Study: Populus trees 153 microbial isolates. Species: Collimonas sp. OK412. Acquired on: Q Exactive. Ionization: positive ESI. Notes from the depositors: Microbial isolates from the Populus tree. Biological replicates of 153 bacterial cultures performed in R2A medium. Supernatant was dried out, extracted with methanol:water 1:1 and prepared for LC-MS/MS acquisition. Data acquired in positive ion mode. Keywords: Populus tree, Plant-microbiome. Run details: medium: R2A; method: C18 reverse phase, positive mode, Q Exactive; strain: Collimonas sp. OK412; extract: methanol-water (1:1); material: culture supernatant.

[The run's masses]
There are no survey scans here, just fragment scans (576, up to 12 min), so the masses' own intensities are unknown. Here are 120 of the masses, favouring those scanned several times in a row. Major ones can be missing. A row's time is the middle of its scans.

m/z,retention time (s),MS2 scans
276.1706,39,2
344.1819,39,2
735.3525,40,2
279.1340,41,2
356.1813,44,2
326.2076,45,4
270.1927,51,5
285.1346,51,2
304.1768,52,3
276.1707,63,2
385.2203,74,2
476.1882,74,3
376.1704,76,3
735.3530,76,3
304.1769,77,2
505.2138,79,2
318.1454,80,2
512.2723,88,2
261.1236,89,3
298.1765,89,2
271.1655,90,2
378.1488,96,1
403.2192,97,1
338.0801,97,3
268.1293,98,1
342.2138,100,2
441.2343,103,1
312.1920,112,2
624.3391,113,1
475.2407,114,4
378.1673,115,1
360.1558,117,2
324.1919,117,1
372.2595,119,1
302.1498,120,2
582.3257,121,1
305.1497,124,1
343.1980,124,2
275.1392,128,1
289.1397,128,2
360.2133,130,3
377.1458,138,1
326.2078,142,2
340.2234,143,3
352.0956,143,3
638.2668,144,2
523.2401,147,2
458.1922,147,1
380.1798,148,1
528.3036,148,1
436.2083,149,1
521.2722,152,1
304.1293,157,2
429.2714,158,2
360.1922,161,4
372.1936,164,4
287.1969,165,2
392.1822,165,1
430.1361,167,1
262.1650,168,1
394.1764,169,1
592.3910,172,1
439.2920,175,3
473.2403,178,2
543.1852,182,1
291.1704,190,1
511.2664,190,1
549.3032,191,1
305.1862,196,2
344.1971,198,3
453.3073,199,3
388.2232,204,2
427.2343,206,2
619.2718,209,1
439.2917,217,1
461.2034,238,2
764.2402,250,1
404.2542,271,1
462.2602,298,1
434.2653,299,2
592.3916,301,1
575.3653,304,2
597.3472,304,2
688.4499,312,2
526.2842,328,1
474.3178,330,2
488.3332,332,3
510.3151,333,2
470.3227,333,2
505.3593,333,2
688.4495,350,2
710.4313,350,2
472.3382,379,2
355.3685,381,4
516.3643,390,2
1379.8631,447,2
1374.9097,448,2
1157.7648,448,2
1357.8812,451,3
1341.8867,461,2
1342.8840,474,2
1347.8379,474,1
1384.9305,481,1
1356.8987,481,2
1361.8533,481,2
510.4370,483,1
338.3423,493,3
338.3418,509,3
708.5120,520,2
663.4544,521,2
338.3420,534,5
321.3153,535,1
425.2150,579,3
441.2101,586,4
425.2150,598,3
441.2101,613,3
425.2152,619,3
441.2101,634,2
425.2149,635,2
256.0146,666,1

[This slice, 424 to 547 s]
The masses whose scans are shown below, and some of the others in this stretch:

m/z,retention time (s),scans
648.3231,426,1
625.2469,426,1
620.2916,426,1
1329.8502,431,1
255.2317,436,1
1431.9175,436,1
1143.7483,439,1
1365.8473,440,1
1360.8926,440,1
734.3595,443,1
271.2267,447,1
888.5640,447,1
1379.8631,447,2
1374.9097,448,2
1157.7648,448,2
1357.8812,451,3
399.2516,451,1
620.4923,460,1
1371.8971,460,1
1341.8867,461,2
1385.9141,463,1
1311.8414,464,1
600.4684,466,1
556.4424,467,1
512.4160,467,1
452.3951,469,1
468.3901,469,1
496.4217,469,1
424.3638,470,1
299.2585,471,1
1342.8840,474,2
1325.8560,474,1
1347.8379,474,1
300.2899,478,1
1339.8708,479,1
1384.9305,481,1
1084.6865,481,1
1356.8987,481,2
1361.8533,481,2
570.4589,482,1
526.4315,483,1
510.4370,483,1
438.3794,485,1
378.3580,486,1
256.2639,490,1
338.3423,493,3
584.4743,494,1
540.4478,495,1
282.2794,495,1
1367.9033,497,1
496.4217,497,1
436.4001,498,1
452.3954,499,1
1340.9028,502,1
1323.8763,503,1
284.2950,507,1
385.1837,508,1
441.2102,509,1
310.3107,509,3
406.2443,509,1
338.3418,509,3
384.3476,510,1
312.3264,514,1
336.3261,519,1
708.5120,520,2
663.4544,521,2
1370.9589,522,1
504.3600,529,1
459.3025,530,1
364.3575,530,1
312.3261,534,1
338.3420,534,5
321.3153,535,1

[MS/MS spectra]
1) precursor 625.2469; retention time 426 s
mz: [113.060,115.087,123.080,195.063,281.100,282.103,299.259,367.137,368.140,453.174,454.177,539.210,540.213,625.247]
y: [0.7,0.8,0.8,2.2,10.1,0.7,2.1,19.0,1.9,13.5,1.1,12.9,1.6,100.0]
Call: [M+Na]+ of C28H42O14; best candidate, uncertain: CC1CC(=O)OC(C)CC(=O)OC(C)CC(=O)OC(C)CC(=O)OC(C)CC(=O)OC(C)CC(=O)OC(C)CC(=O)O1. Estimated probability 0.57. Likely class: Carboxylic acids and derivatives.
Candidates for C28H42O14 [M+Na]+, with the chance of each:
- CC1CC(=O)OC(C)CC(=O)OC(C)CC(=O)OC(C)CC(=O)OC(C)CC(=O)OC(C)CC(=O)OC(C)CC(=O)O1: 0.57
- CCC1OC(=O)C(CC)OC(=O)C(CC)OC(=O)C(CC)OC(=O)C(CC)OC(=O)C(CC)OC(=O)C(CC)OC1=O: 0.06
- other: 0.37
Assigned peaks:
- 625.247 = precursor
- 539.210 = C24H36NaO12+ loss of C4H6O2
- 453.174 = C20H30NaO10+
- 367.137 = C16H24NaO8+
- 299.259 = C18H35O3+
- 281.100 = C12H18NaO6+
- 195.063 = C8H12NaO4+
- 123.080 = C8H11O+

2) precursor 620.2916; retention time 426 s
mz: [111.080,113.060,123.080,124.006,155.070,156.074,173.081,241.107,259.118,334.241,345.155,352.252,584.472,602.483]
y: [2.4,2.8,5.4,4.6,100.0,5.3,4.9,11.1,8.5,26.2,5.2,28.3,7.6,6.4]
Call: Comes out with scan 1, and the two masses fit one molecule, C28H42O14, as [M+Na]+ there and [M+NH4]+ here. That would make the ion C28H46NO14+.
Candidates for C28H42O14 [M+NH4]+, with the chance of each:
- CCC1OC(=O)C(CC)OC(=O)C(CC)OC(=O)C(CC)OC(=O)C(CC)OC(=O)C(CC)OC(=O)C(CC)OC1=O: 0.14
- other: 0.86
Assigned peaks:
- 345.155 = C16H25O8+
- 259.118 = C12H19O6+
- 241.107 = C12H17O5+
- 173.081 = C8H13O4+
- 155.070 = C8H11O3+
- 123.080 = C8H11O+

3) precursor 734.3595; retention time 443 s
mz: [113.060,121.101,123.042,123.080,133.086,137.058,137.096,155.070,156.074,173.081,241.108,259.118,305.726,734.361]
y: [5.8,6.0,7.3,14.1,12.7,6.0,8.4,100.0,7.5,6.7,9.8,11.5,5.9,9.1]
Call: Tentative composition C34H56NO16+. Estimated probability 0.65.
Candidates for C34H52O16 [M+NH4]+, with the chance of each:
- O=C(O)C1CCCCC1C(=O)OCC(COCC(CO)(CO)CO)(COC(=O)C1CCCCC1C(=O)O)COC(=O)C1CCCCC1C(=O)O: 0.14
- COCCOC(=O)CCC(CCCC(=O)OC(COC)COCCOCC(COC)OC)C(=O)OCCOC(=O)c1ccccc1C(=O)OC: 0.04
- other: 0.82
Assigned peaks:
- 734.361 = precursor
- 259.118 = C12H19O6+
- 241.108 = C12H17O5+
- 173.081 = C8H13O4+
- 155.070 = C8H11O3+
- 137.096 = C9H13O+
- 133.086 = C6H13O3+
- 123.080 = C8H11O+
- 121.101 = C9H13+
- 113.060 = C6H9O2+

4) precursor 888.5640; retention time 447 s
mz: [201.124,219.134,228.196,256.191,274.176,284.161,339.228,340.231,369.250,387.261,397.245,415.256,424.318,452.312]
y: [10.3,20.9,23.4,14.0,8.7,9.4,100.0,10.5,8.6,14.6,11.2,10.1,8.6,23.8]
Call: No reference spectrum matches. No formula scored well.

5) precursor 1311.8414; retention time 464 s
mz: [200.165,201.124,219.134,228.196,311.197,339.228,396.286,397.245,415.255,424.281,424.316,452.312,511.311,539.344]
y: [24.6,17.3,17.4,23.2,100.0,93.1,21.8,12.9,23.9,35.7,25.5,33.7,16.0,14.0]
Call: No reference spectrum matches. No formula scored well.

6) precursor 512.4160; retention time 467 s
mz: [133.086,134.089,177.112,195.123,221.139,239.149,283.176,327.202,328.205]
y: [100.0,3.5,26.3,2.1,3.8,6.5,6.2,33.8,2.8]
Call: Ion C26H58NO8+, likely [M+NH4]+ of C26H54O8; structure open. Estimated probability 0.96. Likely class: Organooxygen compounds.
Candidates for C26H54O8 [M+NH4]+, with the chance of each:
- Dodecylheptaglycol, CCCCCCCCCCCCOCCOCCOCCOCCOCCOCCOCCO: 0.38
- CCCCCCCCCCC(C)OCCOCCOCCOCCOCCOCCOCCO (in silico): 0.04
- CCCCCCCC(CCCC)OCCOCCOCCOCCOCCOCCOCCO: 0.04
- other: 0.54
Assigned peaks:
- 327.202 = C14H31O8+
- 283.176 = C12H27O7+
- 239.149 = C10H23O6+
- 177.112 = C8H17O4+
- 133.086 = C6H13O3+

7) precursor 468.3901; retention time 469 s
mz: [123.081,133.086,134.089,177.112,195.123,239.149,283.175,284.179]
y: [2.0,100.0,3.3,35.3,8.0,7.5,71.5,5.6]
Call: Ion C24H54NO7+, likely [M+NH4]+ of C24H50O7; structure open. Estimated probability 0.96. Likely class: Organooxygen compounds.
Assigned peaks:
- 283.175 = C12H27O7+
- 239.149 = C10H23O6+
- 195.123 = C8H19O5+

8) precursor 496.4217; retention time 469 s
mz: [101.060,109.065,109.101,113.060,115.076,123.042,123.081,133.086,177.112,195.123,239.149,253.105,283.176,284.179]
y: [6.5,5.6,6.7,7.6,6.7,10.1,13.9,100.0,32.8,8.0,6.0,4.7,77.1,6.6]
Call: Ion C26H58NO7+, likely [M+NH4]+ of C26H54O7; structure open. Estimated probability 0.90. Likely class: Organooxygen compounds.
Candidates for C26H54O7 [M+NH4]+, with the chance of each:
- 3,6,9,12,15,18-Hexaoxadotriacontan-1-ol, CCCCCCCCCCCCCCOCCOCCOCCOCCOCCOCCO: 0.43
- CCCCCCCCCCCCC(C)OCCOCCOCCOCCOCCOCCO (in silico): 0.07
- other: 0.50
Assigned peaks:
- 283.176 = C12H27O7+
- 239.149 = C10H23O6+
- 195.123 = C8H19O5+
- 123.081 = C8H11O+
- 115.076 = C6H11O2+
- 113.060 = C6H9O2+
- 109.101 = C8H13+
- 109.065 = C7H9O+
- 101.060 = C5H9O2+

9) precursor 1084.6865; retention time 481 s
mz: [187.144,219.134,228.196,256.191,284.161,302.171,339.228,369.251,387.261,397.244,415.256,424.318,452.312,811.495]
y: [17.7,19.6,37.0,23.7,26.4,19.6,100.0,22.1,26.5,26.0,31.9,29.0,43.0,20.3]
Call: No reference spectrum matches. No formula scored well.

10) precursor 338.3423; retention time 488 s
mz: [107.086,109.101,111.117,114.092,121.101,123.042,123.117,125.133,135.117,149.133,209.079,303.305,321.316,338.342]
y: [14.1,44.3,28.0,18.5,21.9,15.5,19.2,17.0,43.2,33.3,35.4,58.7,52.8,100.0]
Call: Ion formula C22H44NO+; adduct and structure open. Estimated probability 1.00.
Assigned peaks:
- 338.342 = precursor
- 321.316 = C22H41O+ loss of NH3
- 303.305 = C22H39+ loss of H2O + NH3
- 149.133 = C11H17+
- 135.117 = C10H15+
- 125.133 = C9H17+
- 123.117 = C9H15+
- 121.101 = C9H13+
- 114.092 = C6H12NO+
- 111.117 = C8H15+
- 109.101 = C8H13+
- 107.086 = C8H11+

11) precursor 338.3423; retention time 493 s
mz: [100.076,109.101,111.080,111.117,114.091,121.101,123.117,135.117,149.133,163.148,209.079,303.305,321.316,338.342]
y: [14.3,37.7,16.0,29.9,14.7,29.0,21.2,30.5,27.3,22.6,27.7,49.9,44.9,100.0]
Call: Tentative: FA 22:1 amide (C22H43NO, [M+H]+). Class: fatty acid amide.
Assigned peaks:
- 338.342 = precursor
- 321.316 = C22H41O+ loss of NH3
- 303.305 = C22H39+ loss of H2O + NH3
- 163.148 = C12H19+
- 149.133 = C11H17+
- 135.117 = C10H15+
- 123.117 = C9H15+
- 121.101 = C9H13+
- 114.091 = C6H12NO+
- 111.117 = C8H15+
- 109.101 = C8H13+
- 100.076 = C5H10NO+

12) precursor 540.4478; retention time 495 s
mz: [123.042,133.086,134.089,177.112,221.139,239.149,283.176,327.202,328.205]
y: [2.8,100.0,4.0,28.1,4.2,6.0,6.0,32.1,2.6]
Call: Tentatively CCCCCCCCCCCCCCOCCOCCOCCOCCOCCOCCOCCO or a related isomer (C28H58O8, [M+NH4]+). Estimated probability 0.51. Likely class: Organooxygen compounds.
Assigned peaks:
- 327.202 = C14H31O8+
- 283.176 = C12H27O7+
- 239.149 = C10H23O6+

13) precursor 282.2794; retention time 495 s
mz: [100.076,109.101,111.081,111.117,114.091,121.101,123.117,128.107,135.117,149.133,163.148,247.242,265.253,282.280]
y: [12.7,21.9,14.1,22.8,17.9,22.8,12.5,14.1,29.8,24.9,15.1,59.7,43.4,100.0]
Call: Tentatively the lipid FA 18:1 amide (C18H35NO, [M+H]+). Estimated probability 0.53.
Assigned peaks:
- 282.280 = precursor
- 265.253 = C18H33O+ loss of NH3
- 247.242 = C18H31+ loss of H2O + NH3
- 149.133 = C11H17+
- 135.117 = C10H15+
- 128.107 = C7H14NO+
- 123.117 = C9H15+
- 121.101 = C9H13+
- 114.091 = C6H12NO+
- 111.117 = C8H15+
- 111.081 = C7H11O+
- 109.101 = C8H13+
- 100.076 = C5H10NO+

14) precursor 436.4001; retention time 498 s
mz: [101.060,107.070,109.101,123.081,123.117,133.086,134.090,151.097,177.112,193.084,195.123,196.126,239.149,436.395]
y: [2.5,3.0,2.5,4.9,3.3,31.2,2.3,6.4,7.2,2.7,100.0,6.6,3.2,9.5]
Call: Tentatively 2-[2-[2-(2-hexadecoxyethoxy)ethoxy]ethoxy]ethanol, CCCCCCCCCCCCCCCCOCCOCCOCCOCCO or a related isomer (C24H50O5, [M+NH4]+). Estimated probability 0.69. Likely class: Organooxygen compounds.
Assigned peaks:
- 195.123 = C8H19O5+
- 151.097 = C6H15O4+
- 123.081 = C8H11O+

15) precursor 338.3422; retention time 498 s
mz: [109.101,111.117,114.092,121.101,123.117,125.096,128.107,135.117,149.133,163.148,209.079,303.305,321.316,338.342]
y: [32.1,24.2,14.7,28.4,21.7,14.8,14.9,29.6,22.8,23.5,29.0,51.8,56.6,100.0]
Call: Level 3: C22H43NO | [M+H]+ | FA 22:1 amide or isomer. Class: fatty acid amide.
Assigned peaks:
- 338.342 = precursor
- 321.316 = C22H41O+ loss of NH3
- 303.305 = C22H39+ loss of H2O + NH3
- 163.148 = C12H19+
- 149.133 = C11H17+
- 135.117 = C10H15+
- 128.107 = C7H14NO+
- 123.117 = C9H15+
- 121.101 = C9H13+
- 114.092 = C6H12NO+
- 111.117 = C8H15+
- 109.101 = C8H13+

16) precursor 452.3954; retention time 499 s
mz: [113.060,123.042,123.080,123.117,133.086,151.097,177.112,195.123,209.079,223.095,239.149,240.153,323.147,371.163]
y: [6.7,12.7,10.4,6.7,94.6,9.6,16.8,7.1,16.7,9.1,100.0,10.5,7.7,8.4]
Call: Ion C24H54NO6+, likely [M+NH4]+ of C24H50O6; structure open. Estimated probability 0.72. Likely class: Organooxygen compounds.
Assigned peaks:
- 239.149 = C10H23O6+
- 195.123 = C8H19O5+
- 151.097 = C6H15O4+
- 123.117 = C9H15+
- 123.080 = C8H11O+
- 113.060 = C6H9O2+

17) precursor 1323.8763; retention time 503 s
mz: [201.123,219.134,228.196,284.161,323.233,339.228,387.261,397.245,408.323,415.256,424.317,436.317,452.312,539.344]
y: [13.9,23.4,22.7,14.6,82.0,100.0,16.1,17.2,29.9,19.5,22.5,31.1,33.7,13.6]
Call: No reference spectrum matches. No formula scored well.

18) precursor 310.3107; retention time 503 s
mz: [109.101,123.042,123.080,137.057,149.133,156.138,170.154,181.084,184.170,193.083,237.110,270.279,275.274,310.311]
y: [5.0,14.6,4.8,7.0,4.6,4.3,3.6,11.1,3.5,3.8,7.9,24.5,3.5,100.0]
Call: Tentative composition C20H40NO+. Estimated probability 0.82.
Assigned peaks:
- 310.311 = precursor
- 275.274 = C20H35+ loss of H2O + NH3
- 270.279 = C17H36NO+ loss of C3H4
- 184.170 = C11H22NO+
- 170.154 = C10H20NO+
- 156.138 = C9H18NO+
- 149.133 = C11H17+
- 123.080 = C8H11O+
- 109.101 = C8H13+

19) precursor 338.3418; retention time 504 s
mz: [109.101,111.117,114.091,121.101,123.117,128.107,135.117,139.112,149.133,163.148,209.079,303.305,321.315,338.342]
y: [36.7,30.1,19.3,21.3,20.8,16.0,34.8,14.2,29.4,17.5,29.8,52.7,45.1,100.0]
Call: C22H43NO, [M+H]+: FA 22:1 amide or an isomer (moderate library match). Double-bond position and branching are not determined. Belongs to fatty acid amide.
Assigned peaks:
- 338.342 = precursor
- 321.315 = C22H41O+ loss of NH3
- 303.305 = C22H39+ loss of H2O + NH3
- 163.148 = C12H19+
- 149.133 = C11H17+
- 139.112 = C9H15O+
- 135.117 = C10H15+
- 128.107 = C7H14NO+
- 123.117 = C9H15+
- 121.101 = C9H13+
- 114.091 = C6H12NO+
- 111.117 = C8H15+
- 109.101 = C8H13+

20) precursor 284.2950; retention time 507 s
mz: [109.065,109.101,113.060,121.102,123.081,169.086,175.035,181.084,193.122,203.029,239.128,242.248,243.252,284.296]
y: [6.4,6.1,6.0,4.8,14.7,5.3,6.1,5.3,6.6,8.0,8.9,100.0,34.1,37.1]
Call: Ion C18H38NO+, likely [M+H]+ of C18H37NO; structure open. Estimated probability 0.74.
Assigned peaks:
- 284.296 = precursor
- 242.248 = C15H32NO+ loss of C3H6
- 121.102 = C9H13+
- 109.101 = C8H13+

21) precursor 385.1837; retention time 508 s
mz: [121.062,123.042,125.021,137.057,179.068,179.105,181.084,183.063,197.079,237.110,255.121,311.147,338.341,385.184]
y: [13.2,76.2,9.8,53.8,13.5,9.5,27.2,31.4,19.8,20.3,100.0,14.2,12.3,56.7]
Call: Tentative composition C17H30NaO8+. Estimated probability 0.60.
Assigned peaks:
- 385.184 = precursor
- 311.147 = C14H24NaO6+ loss of C3H6O2
- 255.121 = C11H20NaO5+
- 237.110 = C11H18NaO4+
- 197.079 = C8H14NaO4+
- 183.063 = C7H12NaO4+
- 181.084 = C8H14NaO3+
- 179.105 = C9H16NaO2+
- 179.068 = C8H12NaO3+
- 137.057 = C6H10NaO2+
- 125.021 = C4H6NaO3+
- 123.042 = C5H8NaO2+
- 121.062 = C6H10NaO+

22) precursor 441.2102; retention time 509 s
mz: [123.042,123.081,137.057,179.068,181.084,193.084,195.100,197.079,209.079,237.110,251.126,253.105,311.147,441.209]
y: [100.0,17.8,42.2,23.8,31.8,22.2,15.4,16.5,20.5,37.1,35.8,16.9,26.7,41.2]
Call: Ion C20H34NaO9+, likely [M+Na]+ of C20H34O9; structure open. Estimated probability 0.85.
Assigned peaks:
- 441.209 = precursor
- 311.147 = C14H24NaO6+
- 253.105 = C11H18NaO5+
- 251.126 = C12H20NaO4+
- 237.110 = C11H18NaO4+
- 209.079 = C9H14NaO4+
- 197.079 = C8H14NaO4+
- 195.100 = C9H16NaO3+
- 193.084 = C9H14NaO3+
- 181.084 = C8H14NaO3+
- 179.068 = C8H12NaO3+
- 137.057 = C6H10NaO2+
- 123.081 = C8H11O+
- 123.042 = C5H8NaO2+

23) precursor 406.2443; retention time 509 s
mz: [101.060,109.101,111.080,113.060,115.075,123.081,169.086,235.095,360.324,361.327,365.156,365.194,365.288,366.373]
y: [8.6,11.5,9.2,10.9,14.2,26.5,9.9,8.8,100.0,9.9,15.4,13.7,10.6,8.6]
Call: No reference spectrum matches. No formula scored well. Fragments with one fitting formula: 123.081 C8H11O+, 115.075 C6H11O2+, 113.060 C6H9O2+, 111.080 C7H11O+, 109.101 C8H13+, 101.060 C5H9O2+.

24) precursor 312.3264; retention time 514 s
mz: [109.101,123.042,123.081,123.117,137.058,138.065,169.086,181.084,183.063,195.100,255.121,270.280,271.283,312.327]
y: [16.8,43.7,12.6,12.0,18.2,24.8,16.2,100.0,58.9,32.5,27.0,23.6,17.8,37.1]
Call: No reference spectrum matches. No formula scored well. Precursor loses C3H6 to 270.280. Fragments with one fitting formula: 109.101 C8H13+.

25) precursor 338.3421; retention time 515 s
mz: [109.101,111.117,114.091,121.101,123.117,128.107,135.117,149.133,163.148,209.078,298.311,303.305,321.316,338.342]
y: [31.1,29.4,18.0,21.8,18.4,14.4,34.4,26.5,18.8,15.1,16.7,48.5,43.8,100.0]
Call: C22H43NO, [M+H]+: FA 22:1 amide or an isomer (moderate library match). Compound class: fatty acid amide.
Assigned peaks:
- 338.342 = precursor
- 321.316 = C22H41O+ loss of NH3
- 303.305 = C22H39+ loss of H2O + NH3
- 163.148 = C12H19+
- 149.133 = C11H17+
- 135.117 = C10H15+
- 128.107 = C7H14NO+
- 123.117 = C9H15+
- 121.101 = C9H13+
- 114.091 = C6H12NO+
- 111.117 = C8H15+
- 109.101 = C8H13+

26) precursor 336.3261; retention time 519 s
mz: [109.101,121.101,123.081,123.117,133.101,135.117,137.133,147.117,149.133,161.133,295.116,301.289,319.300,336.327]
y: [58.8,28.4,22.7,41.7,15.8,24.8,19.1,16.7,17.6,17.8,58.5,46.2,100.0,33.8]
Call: Likely the lipid FA 22:2 amide (C22H41NO, [M+H]+). Estimated probability 0.83.
Assigned peaks:
- 336.327 = precursor
- 319.300 = C22H39O+ loss of NH3
- 301.289 = C22H37+ loss of H2O + NH3
- 161.133 = C12H17+
- 149.133 = C11H17+
- 147.117 = C11H15+
- 137.133 = C10H17+
- 135.117 = C10H15+
- 133.101 = C10H13+
- 123.117 = C9H15+
- 123.081 = C8H11O+
- 121.101 = C9H13+
- 109.101 = C8H13+

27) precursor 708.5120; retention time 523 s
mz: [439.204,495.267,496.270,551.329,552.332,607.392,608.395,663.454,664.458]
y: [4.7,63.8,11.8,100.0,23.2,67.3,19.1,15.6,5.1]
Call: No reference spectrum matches. Tentative formulas, best first: C44H71NO4P+, score 0.15. Precursor loses C2H7N to 663.454.

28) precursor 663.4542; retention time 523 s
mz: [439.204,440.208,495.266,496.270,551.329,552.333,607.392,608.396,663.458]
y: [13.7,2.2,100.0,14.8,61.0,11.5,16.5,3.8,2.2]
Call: Putatively Tris(2,4-di-tert-butylphenyl)phosphate (C42H63O4P, [M+H]+): CC(C)(C)c1ccc(OP(=O)(Oc2ccc(C(C)(C)C)cc2C(C)(C)C)Oc2ccc(C(C)(C)C)cc2C(C)(C)C)c(C(C)(C)C)c1. Class: Organic acids and derivatives / Organic phosphoric acids and derivatives.
Assigned peaks:
- 663.458 = precursor
- 607.392 = C38H56O4P+ loss of C4H8
- 551.329 = C34H48O4P+
- 495.266 = C30H40O4P+
- 439.204 = C26H32O4P+

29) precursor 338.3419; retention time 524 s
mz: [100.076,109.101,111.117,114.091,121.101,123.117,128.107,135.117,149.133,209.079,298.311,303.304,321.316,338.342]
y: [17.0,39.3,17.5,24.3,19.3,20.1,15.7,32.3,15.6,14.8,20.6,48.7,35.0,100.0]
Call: C22H43NO, [M+H]+: FA 22:1 amide or an isomer (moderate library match). Belongs to fatty acid amide.
Assigned peaks:
- 338.342 = precursor
- 321.316 = C22H41O+ loss of NH3
- 303.304 = C22H39+ loss of H2O + NH3
- 149.133 = C11H17+
- 135.117 = C10H15+
- 128.107 = C7H14NO+
- 123.117 = C9H15+
- 121.101 = C9H13+
- 114.091 = C6H12NO+
- 111.117 = C8H15+
- 109.101 = C8H13+
- 100.076 = C5H10NO+

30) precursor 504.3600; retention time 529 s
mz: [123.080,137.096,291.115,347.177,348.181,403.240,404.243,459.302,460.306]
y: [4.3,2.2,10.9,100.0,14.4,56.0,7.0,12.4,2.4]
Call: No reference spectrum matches. Tentative formulas, best first: C30H51NO3P+, score 0.13. Precursor loses C2H7N to 459.302.

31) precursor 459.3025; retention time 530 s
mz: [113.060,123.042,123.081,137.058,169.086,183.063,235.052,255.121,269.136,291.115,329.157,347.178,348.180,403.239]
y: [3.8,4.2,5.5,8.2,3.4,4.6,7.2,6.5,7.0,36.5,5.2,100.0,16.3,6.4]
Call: Ion C28H44O3P+, likely [M+H]+ of C28H43O3P; structure open. Estimated probability 0.90. Likely class: Benzene and substituted derivatives.
Candidates for C28H43O3P [M+H]+, with the chance of each:
- bis(2,4-ditert-butylphenyl) hydrogen phosphite, CC(C)(C)c1ccc(OP(O)Oc2ccc(C(C)(C)C)cc2C(C)(C)C)c(C(C)(C)C)c1: 0.47
- bis(3,4-ditert-butylphenyl) hydrogen phosphite, CC(C)(C)c1ccc(OP(O)Oc2ccc(C(C)(C)C)c(C(C)(C)C)c2)cc1C(C)(C)C: 0.04
- bis(2,6-ditert-butylphenyl) hydrogen phosphite, CC(C)(C)c1cccc(C(C)(C)C)c1OP(O)Oc1c(C(C)(C)C)cccc1C(C)(C)C: 0.04
- other: 0.45
Assigned peaks:
- 403.239 = C24H36O3P+ loss of C4H8
- 347.178 = C20H28O3P+
- 291.115 = C16H20O3P+
- 235.052 = C12H12O3P+

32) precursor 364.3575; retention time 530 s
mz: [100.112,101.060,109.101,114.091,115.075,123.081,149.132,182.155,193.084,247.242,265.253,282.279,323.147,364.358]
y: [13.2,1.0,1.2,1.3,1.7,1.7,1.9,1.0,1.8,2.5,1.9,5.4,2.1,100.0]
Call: Ion C24H46NO+, likely [M+H]+ of C24H45NO; structure open. Estimated probability 0.86.
Assigned peaks:
- 364.358 = precursor
- 282.279 = C18H36NO+ loss of C6H10
- 265.253 = C18H33O+ loss of C6H13N
- 247.242 = C18H31+
- 182.155 = C11H20NO+
- 149.132 = C11H17+
- 123.081 = C8H11O+
- 114.091 = C6H12NO+
- 109.101 = C8H13+
- 100.112 = C6H14N+

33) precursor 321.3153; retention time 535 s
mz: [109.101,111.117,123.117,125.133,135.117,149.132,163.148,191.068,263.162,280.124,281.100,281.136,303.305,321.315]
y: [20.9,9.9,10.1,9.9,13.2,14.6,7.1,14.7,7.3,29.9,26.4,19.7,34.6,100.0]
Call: Comes out with scan 29, and the two masses fit one molecule, C22H43NO, as [M+H]+ there and [M+H-NH3]+ here. Going by this scan only: Tentatively the lipid FA 22:1 (C22H42O2, [M+H-H2O]+).

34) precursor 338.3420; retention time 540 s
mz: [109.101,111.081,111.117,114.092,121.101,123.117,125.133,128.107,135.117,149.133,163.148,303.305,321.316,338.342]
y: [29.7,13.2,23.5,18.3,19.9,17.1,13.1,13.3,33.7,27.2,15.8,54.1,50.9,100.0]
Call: C22H43NO, seen as [M+H]+: FA 22:1 amide. (fatty acid amide).
Assigned peaks:
- 338.342 = precursor
- 321.316 = C22H41O+ loss of NH3
- 303.305 = C22H39+ loss of H2O + NH3
- 163.148 = C12H19+
- 149.133 = C11H17+
- 135.117 = C10H15+
- 128.107 = C7H14NO+
- 125.133 = C9H17+
- 123.117 = C9H15+
- 121.101 = C9H13+
- 114.092 = C6H12NO+
- 111.117 = C8H15+
- 109.101 = C8H13+

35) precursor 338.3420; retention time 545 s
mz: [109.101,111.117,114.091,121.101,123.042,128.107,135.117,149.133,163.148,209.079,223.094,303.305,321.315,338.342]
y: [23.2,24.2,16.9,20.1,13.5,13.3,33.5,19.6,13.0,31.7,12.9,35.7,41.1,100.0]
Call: Tentative: FA 22:1 amide (C22H43NO, [M+H]+). Compound class: fatty acid amide.
Assigned peaks:
- 338.342 = precursor
- 321.315 = C22H41O+ loss of NH3
- 303.305 = C22H39+ loss of H2O + NH3
- 163.148 = C12H19+
- 149.133 = C11H17+
- 135.117 = C10H15+
- 128.107 = C7H14NO+
- 121.101 = C9H13+
- 114.091 = C6H12NO+
- 111.117 = C8H15+
- 109.101 = C8H13+

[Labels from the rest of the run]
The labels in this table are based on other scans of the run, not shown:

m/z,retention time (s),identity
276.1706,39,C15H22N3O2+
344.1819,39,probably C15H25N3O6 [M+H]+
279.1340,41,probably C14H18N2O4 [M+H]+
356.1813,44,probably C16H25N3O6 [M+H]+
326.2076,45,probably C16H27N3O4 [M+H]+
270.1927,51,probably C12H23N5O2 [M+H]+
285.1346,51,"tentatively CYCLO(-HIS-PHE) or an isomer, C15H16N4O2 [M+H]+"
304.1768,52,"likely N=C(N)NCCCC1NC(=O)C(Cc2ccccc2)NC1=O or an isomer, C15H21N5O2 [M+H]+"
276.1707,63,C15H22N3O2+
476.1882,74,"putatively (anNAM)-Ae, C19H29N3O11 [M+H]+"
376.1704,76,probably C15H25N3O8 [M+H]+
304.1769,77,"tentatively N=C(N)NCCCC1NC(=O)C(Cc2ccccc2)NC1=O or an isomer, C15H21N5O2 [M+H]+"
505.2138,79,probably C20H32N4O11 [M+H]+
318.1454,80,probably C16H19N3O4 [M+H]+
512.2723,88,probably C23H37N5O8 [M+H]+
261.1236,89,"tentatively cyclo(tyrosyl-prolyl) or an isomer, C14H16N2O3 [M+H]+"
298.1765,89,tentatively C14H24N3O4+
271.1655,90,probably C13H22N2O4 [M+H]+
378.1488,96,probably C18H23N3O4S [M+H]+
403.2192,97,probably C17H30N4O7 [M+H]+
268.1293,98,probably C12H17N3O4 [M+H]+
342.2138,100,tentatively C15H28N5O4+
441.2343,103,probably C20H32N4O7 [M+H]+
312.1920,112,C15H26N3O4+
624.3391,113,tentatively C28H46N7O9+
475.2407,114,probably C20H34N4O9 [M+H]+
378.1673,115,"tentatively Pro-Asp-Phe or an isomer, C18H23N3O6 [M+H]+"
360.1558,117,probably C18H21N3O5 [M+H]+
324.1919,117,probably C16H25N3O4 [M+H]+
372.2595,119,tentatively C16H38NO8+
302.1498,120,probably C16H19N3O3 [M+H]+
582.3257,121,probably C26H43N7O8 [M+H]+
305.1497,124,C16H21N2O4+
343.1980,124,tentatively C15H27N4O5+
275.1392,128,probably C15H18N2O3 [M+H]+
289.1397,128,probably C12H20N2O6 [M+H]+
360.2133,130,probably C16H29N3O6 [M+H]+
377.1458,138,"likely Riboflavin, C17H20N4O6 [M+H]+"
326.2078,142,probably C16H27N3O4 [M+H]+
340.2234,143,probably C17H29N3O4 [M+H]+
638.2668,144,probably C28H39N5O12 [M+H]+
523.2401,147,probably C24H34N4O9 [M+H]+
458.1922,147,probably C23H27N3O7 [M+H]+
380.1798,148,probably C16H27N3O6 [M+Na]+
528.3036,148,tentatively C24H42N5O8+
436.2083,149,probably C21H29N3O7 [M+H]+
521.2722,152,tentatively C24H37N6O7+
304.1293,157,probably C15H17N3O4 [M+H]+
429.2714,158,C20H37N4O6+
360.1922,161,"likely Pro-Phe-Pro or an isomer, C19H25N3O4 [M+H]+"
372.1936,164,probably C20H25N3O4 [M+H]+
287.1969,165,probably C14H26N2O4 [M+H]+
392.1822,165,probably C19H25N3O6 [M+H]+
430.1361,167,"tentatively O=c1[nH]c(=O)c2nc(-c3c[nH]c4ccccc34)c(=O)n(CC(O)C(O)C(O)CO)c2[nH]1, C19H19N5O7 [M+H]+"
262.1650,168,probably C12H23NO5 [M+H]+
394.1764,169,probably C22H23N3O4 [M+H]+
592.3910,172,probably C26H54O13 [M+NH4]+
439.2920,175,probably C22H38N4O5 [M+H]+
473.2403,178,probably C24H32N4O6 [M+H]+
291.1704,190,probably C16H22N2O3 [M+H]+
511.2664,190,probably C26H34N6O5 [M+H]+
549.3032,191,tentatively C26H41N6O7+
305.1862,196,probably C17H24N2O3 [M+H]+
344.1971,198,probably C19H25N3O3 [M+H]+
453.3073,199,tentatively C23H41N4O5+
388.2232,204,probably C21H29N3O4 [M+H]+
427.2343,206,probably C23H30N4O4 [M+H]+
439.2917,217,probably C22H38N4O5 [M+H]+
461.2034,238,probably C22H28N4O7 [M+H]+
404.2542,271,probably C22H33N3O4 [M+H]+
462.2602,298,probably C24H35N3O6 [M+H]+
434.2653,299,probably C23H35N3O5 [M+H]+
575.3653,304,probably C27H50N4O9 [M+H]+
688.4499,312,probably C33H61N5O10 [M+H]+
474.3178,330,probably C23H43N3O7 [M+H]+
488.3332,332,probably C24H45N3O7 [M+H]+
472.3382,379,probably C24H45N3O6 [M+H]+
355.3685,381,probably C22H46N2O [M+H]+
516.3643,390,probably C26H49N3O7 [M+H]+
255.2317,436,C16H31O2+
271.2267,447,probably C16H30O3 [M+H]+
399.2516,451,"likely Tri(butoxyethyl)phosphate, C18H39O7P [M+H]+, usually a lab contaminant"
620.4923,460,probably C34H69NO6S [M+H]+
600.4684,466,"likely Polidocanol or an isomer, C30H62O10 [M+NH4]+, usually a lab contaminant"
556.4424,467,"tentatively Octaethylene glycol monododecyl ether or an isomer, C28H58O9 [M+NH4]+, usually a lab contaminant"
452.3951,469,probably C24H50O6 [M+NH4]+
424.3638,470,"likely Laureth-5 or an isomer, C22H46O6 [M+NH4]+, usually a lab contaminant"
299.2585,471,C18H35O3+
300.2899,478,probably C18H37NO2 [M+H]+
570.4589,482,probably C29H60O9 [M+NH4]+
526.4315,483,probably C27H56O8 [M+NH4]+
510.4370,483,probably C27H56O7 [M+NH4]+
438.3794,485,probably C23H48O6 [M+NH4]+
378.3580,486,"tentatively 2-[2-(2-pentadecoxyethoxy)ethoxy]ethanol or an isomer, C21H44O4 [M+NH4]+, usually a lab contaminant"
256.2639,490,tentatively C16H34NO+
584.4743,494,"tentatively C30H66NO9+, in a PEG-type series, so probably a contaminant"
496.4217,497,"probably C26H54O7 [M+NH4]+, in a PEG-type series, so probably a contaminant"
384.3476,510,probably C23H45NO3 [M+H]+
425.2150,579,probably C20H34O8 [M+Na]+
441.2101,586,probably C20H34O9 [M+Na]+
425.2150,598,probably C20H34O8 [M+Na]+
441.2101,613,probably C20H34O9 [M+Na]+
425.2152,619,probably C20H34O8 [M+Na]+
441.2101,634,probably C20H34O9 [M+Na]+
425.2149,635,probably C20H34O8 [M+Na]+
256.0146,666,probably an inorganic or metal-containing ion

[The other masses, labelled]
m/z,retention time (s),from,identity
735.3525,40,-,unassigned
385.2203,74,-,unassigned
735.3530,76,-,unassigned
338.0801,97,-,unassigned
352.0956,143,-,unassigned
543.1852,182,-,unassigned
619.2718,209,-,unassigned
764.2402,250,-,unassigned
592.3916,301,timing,probably [M+NH4]+ of the molecule that gives 575.3653 (C27H50N4O9)
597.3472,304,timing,probably [M+Na]+ of the molecule that gives 575.3653 (C27H50N4O9)
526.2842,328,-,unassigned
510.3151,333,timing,probably [M+Na]+ of the molecule that gives 488.3332 (C24H45N3O7)
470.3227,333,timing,probably [M+H-H2O]+ of the molecule that gives 488.3332 (C24H45N3O7)
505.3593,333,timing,probably [M+NH4]+ of the molecule that gives 488.3332 (C24H45N3O7)
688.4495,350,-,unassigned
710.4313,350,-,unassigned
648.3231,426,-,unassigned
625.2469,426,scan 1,"tentatively CC1CC(=O)OC(C)CC(=O)OC(C)CC(=O)OC(C)CC(=O)OC(C)CC(=O)OC(C)CC(=O)OC(C)CC(=O)O1, C28H42O14 [M+Na]+, usually a lab contaminant"
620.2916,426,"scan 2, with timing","probably [M+NH4]+ of the molecule that gives 625.2469 (C28H42O14), usually a lab contaminant"
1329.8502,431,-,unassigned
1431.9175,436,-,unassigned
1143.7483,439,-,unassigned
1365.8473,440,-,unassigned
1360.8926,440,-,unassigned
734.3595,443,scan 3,tentatively C34H56NO16+
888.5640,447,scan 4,unassigned
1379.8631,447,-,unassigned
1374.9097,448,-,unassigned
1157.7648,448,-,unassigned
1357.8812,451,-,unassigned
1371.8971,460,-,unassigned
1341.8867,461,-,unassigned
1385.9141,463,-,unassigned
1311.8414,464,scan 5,unassigned
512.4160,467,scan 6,"probably C26H54O8 [M+NH4]+, in a PEG-type series, so probably a contaminant"
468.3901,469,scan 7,"probably C24H50O7 [M+NH4]+, in a PEG-type series, so probably a contaminant"
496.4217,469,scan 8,probably C26H54O7 [M+NH4]+
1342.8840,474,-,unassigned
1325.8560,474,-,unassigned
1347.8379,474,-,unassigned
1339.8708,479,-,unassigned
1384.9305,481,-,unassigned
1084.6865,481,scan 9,unassigned
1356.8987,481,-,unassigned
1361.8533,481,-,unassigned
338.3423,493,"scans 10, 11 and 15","tentatively FA 22:1 amide or an isomer, C22H43NO [M+H]+, usually a lab contaminant"
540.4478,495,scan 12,"tentatively CCCCCCCCCCCCCCOCCOCCOCCOCCOCCOCCOCCO or an isomer, C28H58O8 [M+NH4]+, usually a lab contaminant"
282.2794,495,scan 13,"tentatively FA 18:1 amide, C18H35NO [M+H]+, usually a lab contaminant"
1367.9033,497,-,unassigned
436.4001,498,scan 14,"tentatively 2-[2-[2-(2-hexadecoxyethoxy)ethoxy]ethoxy]ethanol or an isomer, C24H50O5 [M+NH4]+, usually a lab contaminant"
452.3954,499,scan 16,"probably C24H50O6 [M+NH4]+, in a PEG-type series, so probably a contaminant"
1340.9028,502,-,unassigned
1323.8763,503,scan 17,unassigned
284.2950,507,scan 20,probably C18H37NO [M+H]+
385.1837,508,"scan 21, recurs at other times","tentatively C17H30NaO8+ (perhaps background, or a peak's tail)"
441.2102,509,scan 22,probably C20H34O9 [M+Na]+
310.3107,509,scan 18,tentatively C20H40NO+
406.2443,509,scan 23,unassigned
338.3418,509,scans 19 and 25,"tentatively FA 22:1 amide or an isomer, C22H43NO [M+H]+, usually a lab contaminant"
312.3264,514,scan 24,unassigned
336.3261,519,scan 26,"likely FA 22:2 amide, C22H41NO [M+H]+, usually a lab contaminant"
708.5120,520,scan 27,unassigned
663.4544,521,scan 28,"putatively Tris(2,4-di-tert-butylphenyl)phosphate, C42H63O4P [M+H]+, usually a lab contaminant"
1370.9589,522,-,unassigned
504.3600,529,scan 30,unassigned
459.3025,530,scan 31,probably C28H43O3P [M+H]+
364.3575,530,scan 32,probably C24H45NO [M+H]+
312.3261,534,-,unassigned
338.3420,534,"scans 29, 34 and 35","putatively FA 22:1 amide, C22H43NO [M+H]+, usually a lab contaminant"
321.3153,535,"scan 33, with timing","tentatively FA 22:1, C22H42O2 [M+H-H2O]+, though it may just be [M+H-NH3]+ of the molecule that gives 338.3420 (putatively FA 22:1 amide), usually a lab contaminant"

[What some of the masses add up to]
- At 304 s, 3 masses probably come from one molecule, C27H50N4O9: 575.3653 [M+H]+, 597.3472 [M+Na]+ and 592.3916 [M+NH4]+.
- At 332 s, 4 masses probably come from one molecule, C24H45N3O7: 488.3332 [M+H]+, 510.3151 [M+Na]+, 505.3593 [M+NH4]+ and 470.3227 [M+H-H2O]+.
- At 426 s, 2 masses probably come from one molecule, tentatively CC1CC(=O)OC(C)CC(=O)OC(C)CC(=O)OC(C)CC(=O)OC(C)CC(=O)OC(C)CC(=O)OC(C)CC(=O)O1 (C28H42O14), usually a lab contaminant: 625.2469 [M+Na]+ and 620.2916 [M+NH4]+.